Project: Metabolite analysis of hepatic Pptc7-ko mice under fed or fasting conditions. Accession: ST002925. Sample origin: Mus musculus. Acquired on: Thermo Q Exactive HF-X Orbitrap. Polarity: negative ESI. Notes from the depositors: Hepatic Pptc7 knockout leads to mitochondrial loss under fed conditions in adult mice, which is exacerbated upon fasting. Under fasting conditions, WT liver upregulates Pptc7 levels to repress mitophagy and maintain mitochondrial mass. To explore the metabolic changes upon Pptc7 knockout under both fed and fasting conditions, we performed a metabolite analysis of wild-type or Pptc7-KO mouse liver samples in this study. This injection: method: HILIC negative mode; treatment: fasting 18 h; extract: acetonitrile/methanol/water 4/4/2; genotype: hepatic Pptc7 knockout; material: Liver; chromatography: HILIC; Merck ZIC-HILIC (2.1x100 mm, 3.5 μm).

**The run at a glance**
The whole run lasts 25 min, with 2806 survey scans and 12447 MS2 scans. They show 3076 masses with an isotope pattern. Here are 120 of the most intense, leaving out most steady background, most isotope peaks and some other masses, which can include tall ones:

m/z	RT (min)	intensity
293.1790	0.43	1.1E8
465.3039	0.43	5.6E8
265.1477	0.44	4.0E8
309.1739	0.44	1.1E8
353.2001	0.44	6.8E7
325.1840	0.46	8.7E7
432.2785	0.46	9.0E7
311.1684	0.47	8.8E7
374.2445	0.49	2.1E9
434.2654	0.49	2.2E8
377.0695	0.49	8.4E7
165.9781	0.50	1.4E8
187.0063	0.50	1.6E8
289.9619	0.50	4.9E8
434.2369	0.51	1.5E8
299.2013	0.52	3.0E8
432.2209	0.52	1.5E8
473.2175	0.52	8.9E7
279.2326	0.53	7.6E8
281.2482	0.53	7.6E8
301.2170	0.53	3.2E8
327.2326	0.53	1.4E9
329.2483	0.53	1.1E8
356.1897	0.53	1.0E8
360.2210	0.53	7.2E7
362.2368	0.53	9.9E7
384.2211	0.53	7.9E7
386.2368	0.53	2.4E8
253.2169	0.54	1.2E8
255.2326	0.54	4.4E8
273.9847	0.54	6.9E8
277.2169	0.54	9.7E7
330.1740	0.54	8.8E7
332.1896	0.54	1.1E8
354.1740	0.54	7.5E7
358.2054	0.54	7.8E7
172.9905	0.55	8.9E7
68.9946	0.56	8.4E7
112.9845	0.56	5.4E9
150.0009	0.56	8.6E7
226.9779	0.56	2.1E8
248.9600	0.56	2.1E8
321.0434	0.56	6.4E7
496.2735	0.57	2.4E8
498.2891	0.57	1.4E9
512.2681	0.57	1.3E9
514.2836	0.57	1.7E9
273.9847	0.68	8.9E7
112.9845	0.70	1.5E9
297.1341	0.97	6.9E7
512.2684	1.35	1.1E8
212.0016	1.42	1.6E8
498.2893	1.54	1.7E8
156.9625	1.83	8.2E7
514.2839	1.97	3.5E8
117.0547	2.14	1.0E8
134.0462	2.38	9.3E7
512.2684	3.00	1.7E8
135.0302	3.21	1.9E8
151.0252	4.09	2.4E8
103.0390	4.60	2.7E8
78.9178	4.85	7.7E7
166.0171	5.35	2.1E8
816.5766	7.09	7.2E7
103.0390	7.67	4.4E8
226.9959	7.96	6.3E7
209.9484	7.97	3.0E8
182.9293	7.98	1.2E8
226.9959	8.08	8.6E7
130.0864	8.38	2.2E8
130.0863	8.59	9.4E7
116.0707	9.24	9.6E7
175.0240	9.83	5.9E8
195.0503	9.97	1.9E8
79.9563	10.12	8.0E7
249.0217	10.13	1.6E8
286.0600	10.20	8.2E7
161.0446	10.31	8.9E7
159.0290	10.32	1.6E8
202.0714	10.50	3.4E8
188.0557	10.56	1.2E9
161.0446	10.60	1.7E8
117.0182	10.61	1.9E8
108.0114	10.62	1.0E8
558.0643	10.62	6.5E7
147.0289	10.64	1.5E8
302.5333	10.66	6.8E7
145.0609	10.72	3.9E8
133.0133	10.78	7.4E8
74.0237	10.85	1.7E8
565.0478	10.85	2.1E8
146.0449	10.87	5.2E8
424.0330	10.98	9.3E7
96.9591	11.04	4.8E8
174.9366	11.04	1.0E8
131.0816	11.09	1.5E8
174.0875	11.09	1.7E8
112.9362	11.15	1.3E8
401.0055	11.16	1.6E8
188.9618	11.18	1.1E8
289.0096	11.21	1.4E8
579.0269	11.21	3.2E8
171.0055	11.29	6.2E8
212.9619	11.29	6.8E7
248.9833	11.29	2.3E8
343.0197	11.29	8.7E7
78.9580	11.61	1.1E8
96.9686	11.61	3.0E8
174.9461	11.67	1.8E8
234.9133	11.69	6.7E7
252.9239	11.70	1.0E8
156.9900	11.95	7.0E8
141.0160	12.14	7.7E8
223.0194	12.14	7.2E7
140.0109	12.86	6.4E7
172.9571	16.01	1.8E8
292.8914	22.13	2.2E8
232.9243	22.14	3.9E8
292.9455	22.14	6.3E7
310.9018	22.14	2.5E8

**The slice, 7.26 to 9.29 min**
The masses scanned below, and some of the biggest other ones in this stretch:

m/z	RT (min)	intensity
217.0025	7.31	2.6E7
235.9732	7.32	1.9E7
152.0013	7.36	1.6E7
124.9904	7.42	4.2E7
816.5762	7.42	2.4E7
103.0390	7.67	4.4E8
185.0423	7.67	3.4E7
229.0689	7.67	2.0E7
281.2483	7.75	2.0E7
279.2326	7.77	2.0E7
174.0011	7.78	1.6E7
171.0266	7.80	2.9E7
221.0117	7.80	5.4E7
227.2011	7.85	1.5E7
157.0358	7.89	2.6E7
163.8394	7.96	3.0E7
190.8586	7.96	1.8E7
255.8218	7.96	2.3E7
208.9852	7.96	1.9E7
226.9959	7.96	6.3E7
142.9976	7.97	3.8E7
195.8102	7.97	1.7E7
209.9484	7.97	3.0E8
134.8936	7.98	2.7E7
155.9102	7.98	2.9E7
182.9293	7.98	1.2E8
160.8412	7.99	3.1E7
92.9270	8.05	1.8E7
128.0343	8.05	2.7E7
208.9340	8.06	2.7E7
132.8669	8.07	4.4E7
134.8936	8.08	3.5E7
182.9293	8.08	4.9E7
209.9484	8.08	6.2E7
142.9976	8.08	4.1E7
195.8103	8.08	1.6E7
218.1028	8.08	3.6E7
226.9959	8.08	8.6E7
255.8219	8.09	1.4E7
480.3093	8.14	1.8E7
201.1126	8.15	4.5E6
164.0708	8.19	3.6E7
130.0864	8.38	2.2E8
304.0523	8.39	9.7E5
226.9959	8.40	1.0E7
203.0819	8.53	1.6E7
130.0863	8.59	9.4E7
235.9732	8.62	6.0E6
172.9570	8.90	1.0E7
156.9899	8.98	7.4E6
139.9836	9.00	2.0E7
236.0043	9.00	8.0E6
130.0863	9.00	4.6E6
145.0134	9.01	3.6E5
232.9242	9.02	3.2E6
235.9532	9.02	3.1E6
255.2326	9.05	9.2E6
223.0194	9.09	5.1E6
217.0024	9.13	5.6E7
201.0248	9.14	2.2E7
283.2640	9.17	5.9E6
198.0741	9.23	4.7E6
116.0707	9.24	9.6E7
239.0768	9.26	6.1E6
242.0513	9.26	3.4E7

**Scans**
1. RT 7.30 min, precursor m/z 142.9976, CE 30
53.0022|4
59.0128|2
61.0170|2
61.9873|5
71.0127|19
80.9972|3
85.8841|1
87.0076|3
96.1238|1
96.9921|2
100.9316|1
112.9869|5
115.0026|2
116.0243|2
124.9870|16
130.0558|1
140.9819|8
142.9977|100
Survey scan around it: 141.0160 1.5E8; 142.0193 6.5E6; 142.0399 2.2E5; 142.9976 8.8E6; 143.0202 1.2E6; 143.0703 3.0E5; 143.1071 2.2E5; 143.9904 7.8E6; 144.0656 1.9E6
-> The ion is C5H3O5-. Estimated probability 1.00.
Annotated peaks: 142.9977: precursor; 115.0026: C4H3O4- loss of CO; 112.9869: C4HO4- loss of CH2O; 96.9921: C4HO3- loss of CH2O2; 87.0076: C3H3O3- loss of C2O2; 80.9972: C4HO2- loss of CH2O3; 71.0127: C3H3O2- loss of C2O3; 59.0128: C2H3O2- loss of C3O3; 53.0022: C3HO- loss of C2H2O4

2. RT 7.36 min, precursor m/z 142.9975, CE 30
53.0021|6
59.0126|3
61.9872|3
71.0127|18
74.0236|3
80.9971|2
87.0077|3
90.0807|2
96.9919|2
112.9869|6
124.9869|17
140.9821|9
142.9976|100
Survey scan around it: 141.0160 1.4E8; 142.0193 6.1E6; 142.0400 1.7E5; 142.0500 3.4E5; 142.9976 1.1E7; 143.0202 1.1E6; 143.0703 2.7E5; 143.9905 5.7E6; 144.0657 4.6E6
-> The ion is C5H3O5-. Estimated probability 1.00.
Annotated peaks: 142.9976: precursor; 112.9869: C4HO4- loss of CH2O; 96.9919: C4HO3- loss of CH2O2; 87.0077: C3H3O3- loss of C2O2; 80.9971: C4HO2- loss of CH2O3; 71.0127: C3H3O2- loss of C2O3; 59.0126: C2H3O2- loss of C3O3; 53.0021: C3HO- loss of C2H2O4

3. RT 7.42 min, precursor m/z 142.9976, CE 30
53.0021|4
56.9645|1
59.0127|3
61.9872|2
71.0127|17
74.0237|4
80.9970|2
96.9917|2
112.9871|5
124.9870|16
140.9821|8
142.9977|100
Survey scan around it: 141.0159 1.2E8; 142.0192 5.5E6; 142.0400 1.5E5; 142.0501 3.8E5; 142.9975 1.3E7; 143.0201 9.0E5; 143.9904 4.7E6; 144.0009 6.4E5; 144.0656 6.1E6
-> The ion is C5H3O5-. Estimated probability 1.00.
Annotated peaks: 142.9977: precursor; 112.9871: C4HO4- loss of CH2O; 96.9917: C4HO3- loss of CH2O2; 80.9970: C4HO2- loss of CH2O3; 71.0127: C3H3O2- loss of C2O3; 59.0127: C2H3O2- loss of C3O3; 53.0021: C3HO- loss of C2H2O4

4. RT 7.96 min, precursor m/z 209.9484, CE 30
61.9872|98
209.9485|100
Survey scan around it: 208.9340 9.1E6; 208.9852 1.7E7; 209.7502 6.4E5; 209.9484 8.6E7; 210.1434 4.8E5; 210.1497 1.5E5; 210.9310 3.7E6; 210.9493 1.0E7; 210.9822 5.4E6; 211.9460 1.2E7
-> Reads as inorganic or metal-containing ion. Estimated probability 0.65.

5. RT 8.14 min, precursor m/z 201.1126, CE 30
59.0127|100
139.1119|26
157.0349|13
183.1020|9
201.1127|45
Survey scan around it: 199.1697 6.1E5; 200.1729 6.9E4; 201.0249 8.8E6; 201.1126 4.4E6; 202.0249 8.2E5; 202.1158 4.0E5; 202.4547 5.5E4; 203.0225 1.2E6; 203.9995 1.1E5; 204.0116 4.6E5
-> The ion is C10H17O4-. Estimated probability 1.00.
Annotated peaks: 201.1127: precursor; 183.1020: C10H15O3- loss of H2O; 139.1119: C9H15O- loss of CH2O3; 59.0127: C2H3O2-
Ranked candidates for C9H16O2 [M+HCOO]-: -Nonanolactone, CCCCCC1CCC(=O)O1, p=13%; 2-hydroxy-2,6-dimethylhept-5-enal, CC(C)=CCCC(C)(O)C=O, p=6%; Allyl hexanoate, C=CCOC(=O)CCCCC, p=4%; not listed, p=77%

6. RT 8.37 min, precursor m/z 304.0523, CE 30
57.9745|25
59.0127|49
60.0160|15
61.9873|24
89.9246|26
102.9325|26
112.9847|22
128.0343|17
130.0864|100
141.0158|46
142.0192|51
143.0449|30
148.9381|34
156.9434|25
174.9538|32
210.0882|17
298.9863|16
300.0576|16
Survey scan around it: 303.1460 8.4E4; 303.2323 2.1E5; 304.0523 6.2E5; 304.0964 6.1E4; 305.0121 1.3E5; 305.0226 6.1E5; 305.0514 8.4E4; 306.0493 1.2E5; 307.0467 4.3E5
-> No formula scored well. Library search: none.

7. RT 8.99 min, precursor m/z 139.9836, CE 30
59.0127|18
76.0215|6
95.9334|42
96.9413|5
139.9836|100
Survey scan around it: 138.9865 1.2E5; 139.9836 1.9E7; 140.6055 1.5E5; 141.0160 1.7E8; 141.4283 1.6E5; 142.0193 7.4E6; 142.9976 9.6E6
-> Ion C2H6NO2S2-, likely [M-H]- of C2H7NO2S2; structure open. Estimated probability 0.99.
Annotated peaks: 139.9836: precursor; 96.9413: HO2S2- loss of C2H5N; 76.0215: C2H6NS- loss of O2S; 59.0127: C2H3O2- loss of H3NS2
Ranked candidates for C2H7NO2S2 [M-H]-: [hydroxysulfonothioyl(methyl)amino]methane, CN(C)S(=O)(O)=S, p=48%; Thiotaurine, NCCS(=O)(O)=S, p=9%; not listed, p=43%

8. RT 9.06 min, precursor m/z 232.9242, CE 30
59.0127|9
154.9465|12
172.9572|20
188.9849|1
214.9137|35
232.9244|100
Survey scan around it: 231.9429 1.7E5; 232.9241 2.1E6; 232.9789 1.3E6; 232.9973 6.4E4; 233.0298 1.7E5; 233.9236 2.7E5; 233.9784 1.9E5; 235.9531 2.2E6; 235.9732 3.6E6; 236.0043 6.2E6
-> Reads as inorganic or metal-containing ion. Estimated probability 0.80.

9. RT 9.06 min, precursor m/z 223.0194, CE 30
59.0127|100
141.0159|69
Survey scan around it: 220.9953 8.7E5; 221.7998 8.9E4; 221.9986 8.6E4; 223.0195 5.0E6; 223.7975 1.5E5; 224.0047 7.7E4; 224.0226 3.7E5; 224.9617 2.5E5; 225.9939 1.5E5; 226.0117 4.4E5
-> Probably not a sample metabolite as such: salt cluster ion, C6H9O6Na2-. Estimated probability 0.97.

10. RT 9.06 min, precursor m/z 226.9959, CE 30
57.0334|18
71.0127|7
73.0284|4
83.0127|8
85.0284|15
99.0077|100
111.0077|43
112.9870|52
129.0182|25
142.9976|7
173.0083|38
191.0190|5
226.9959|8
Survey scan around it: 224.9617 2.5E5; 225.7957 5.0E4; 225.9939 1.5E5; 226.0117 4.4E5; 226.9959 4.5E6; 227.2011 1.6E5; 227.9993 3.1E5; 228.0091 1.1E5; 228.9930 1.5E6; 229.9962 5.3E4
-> Ion C6H8ClO7-, likely [M-H]- of C6H9ClO7; structure open. Estimated probability 0.81.
Annotated peaks: 226.9959: precursor; 191.0190: C6H7O7- loss of HCl; 173.0083: C6H5O6-; 142.9976: C5H3O5-; 129.0182: C5H5O4- loss of CH3ClO3; 112.9870: C4HO4-; 111.0077: C5H3O3-; 99.0077: C4H3O3-; 85.0284: C4H5O2-; 83.0127: C4H3O2-; 73.0284: C3H5O2-; 71.0127: C3H3O2-; 57.0334: C3H5O-
Ranked candidates: O=C1OC(C(O)CO)C2(O)OC12O as [M+Cl]-, p=8%; 5-[(1S)-1,2-dihydroxyethyl]-4-hydroperoxyoxolane-2,3-dione, O=C1OC(C(O)CO)C(OO)C1=O as [M+Cl]-, p=7%; 5-[(1S)-1,2-dihydroxyethyl]-3,3-dihydroxyoxolane-2,4-dione, O=C1OC(C(O)CO)C(=O)C1(O)O as [M+Cl]-, p=6%; O=C(O)C(O)C(O)C(Cl)C(O)C(=O)O as [M-H]- (in silico), p=4%; not listed, p=75%

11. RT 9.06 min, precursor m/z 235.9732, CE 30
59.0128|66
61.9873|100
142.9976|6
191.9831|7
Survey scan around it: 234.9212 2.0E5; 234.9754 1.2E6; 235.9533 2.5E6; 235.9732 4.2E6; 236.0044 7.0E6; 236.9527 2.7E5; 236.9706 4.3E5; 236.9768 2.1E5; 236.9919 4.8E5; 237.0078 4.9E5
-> Probably not a sample metabolite as such: salt cluster ion, C4H8NO6PK-. Estimated probability 0.97. The spectrum may be mixed.

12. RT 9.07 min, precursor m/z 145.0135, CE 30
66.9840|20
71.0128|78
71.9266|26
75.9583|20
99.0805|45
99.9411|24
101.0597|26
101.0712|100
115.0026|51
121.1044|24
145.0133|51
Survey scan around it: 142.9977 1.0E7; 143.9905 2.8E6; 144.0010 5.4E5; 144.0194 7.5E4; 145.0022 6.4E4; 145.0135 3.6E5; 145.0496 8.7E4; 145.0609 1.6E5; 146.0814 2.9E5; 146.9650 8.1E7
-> Best ion formula, uncertain: C5H5O5-. The spectrum may be mixed.

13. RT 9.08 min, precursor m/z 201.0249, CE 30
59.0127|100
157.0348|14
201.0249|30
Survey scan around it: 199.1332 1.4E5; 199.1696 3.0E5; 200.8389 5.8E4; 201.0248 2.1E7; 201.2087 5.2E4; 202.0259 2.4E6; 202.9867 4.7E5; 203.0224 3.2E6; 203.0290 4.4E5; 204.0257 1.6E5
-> Losses from the precursor: CO2 to 157.0348. No formula scored well. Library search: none.

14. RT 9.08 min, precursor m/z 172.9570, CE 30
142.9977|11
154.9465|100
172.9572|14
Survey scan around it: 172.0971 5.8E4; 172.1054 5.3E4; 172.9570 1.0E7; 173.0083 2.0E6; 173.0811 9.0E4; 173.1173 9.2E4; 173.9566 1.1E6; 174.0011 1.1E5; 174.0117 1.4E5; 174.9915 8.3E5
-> Reads as inorganic or metal-containing ion. Estimated probability 0.80.

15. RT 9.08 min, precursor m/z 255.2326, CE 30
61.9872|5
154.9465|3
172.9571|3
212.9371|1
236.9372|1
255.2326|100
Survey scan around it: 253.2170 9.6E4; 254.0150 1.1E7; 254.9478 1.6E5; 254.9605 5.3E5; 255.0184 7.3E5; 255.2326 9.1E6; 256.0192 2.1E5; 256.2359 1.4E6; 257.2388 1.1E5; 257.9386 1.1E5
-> The ion is C16H31O2-.

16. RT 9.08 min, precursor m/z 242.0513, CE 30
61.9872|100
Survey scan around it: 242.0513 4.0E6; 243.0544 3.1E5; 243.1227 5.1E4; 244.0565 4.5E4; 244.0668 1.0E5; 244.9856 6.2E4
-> Best ion formula, uncertain: C6H12NO9-. A better scan would help confirm this. Estimated probability 0.72.

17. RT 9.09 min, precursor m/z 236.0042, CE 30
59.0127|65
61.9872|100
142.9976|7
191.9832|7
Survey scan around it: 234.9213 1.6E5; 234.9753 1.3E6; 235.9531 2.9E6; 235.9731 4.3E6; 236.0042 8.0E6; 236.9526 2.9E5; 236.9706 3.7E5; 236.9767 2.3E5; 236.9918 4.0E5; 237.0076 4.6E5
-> Ranked ion formulas (unconfirmed): C6H6NO9- 0.74; C7H10NO4S2- 0.25. Under C6H6NO9-: assigned ions: 142.9976 C5H3O5-, 59.0127 C2H3O2-. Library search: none.

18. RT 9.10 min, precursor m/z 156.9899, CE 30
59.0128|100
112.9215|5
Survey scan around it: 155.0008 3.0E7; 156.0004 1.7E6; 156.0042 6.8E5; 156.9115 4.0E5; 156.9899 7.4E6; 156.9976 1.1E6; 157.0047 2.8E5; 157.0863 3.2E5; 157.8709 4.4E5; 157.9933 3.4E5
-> Losses from the precursor: H3PO4 to 59.0128. No formula scored well. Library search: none.

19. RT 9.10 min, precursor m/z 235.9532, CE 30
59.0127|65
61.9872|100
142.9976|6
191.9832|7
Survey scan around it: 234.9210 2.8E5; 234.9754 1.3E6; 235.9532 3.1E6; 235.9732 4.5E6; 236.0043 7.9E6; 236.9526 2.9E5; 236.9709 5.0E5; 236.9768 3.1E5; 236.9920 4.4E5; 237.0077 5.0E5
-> Reads as inorganic or metal-containing ion. A better scan would help confirm this. Estimated probability 0.78. The spectrum may be mixed.

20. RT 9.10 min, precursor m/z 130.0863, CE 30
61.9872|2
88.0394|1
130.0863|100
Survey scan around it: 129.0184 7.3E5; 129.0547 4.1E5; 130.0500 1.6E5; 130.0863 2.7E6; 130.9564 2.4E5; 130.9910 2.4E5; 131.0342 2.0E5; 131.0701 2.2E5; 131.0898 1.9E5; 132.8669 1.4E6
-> The ion is C6H12NO2-. A better scan would help confirm this.

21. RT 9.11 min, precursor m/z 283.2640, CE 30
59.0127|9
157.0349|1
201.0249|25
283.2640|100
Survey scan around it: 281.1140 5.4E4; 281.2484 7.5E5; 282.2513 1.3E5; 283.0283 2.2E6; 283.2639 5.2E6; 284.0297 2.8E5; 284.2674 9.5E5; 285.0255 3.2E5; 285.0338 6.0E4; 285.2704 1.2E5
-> Best ion formula, uncertain: C18H35O2-.

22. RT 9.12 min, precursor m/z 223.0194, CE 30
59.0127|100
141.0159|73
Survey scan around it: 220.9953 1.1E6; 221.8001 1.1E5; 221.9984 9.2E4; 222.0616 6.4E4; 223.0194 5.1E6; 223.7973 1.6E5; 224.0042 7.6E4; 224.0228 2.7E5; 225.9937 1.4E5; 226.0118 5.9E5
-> Probably not a sample metabolite as such: salt cluster ion, C6H9O6Na2-. Estimated probability 0.97.

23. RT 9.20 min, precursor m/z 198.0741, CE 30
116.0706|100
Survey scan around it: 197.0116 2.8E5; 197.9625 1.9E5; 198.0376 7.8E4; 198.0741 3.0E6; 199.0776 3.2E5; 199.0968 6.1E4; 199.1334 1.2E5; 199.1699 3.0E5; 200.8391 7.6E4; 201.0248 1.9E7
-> The ion is C7H13NNaO4-. This ion alone may not settle the call. Estimated probability 0.91.
Annotated peaks: 116.0706: C5H10NO2- loss of C2H3NaO2

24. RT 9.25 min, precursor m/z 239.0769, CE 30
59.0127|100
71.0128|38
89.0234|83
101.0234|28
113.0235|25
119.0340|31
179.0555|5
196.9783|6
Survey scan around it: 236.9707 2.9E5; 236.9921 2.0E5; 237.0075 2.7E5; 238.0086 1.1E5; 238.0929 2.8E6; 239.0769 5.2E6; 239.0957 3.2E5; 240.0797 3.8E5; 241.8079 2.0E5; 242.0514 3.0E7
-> The ion is C8H15O8-. Estimated probability 0.99.
Annotated peaks: 179.0555: C6H11O6- loss of C2H4O2; 119.0340: C4H7O4-; 113.0235: C5H5O3-; 101.0234: C4H5O3-; 89.0234: C3H5O3-; 71.0128: C3H3O2-; 59.0127: C2H3O2-

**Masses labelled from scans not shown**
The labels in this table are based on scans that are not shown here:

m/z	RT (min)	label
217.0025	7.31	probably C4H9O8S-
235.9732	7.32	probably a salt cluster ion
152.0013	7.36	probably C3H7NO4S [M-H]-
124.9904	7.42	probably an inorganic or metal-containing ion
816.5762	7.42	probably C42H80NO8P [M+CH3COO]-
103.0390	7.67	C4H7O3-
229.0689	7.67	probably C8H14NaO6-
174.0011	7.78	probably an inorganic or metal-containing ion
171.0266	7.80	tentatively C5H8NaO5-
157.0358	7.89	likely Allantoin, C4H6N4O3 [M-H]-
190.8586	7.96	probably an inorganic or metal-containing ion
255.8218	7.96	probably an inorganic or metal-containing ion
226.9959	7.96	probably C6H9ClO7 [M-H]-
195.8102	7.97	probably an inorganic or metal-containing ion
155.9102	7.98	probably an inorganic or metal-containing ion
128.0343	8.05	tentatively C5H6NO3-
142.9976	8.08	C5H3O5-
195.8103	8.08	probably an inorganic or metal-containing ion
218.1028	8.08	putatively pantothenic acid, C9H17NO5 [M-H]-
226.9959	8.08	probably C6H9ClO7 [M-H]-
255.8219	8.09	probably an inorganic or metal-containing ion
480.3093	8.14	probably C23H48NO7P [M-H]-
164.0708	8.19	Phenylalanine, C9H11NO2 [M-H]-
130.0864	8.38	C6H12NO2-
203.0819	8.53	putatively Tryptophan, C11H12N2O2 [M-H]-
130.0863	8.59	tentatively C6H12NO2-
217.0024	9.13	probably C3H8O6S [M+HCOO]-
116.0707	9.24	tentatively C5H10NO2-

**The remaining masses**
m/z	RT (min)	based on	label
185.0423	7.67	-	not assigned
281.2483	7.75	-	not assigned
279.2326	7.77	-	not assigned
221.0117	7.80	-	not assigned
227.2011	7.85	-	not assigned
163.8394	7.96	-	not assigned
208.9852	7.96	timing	probably [M-H-H2O]- of the molecule that gives 226.9959 (C6H9ClO7)
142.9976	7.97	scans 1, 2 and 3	C5H3O5-
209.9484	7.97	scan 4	probably an inorganic or metal-containing ion
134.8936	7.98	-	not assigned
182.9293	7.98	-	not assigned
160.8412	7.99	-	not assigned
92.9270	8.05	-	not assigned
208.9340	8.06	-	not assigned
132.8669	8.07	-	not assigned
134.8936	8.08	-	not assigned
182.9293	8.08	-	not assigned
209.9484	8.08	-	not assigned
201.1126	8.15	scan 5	C10H17O4-
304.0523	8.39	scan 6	not assigned
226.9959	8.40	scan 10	probably C6H9ClO7 [M-H]-
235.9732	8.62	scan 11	probably a salt cluster ion
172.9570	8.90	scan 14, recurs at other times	probably an inorganic or metal-containing ion (perhaps background, or a peak's tail)
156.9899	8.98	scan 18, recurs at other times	not assigned (perhaps background, or a peak's tail)
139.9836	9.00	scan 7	probably C2H7NO2S2 [M-H]-
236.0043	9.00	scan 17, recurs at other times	not assigned (perhaps background, or a peak's tail)
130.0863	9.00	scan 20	probably C6H12NO2-
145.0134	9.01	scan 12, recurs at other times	tentatively C5H5O5- (the spectrum may be mixed) (perhaps background, or a peak's tail)
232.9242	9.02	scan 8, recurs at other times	probably an inorganic or metal-containing ion (perhaps background, or a peak's tail)
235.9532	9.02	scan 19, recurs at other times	probably an inorganic or metal-containing ion (perhaps background, or a peak's tail)
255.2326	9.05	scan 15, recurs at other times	probably C16H31O2- (perhaps background, or a peak's tail)
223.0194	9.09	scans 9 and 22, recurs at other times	probably a salt cluster ion (perhaps background, or a peak's tail)
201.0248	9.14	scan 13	not assigned
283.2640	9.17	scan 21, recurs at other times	tentatively C18H35O2- (perhaps background, or a peak's tail)
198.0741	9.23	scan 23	probably C7H13NNaO4-
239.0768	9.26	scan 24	C8H15O8-
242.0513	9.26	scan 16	tentatively C6H12NO9-

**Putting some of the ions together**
- At 7.96 min, 2 masses probably come from one molecule, C6H9ClO7: 226.9959 [M-H]- and 208.9852 [M-H-H2O]-.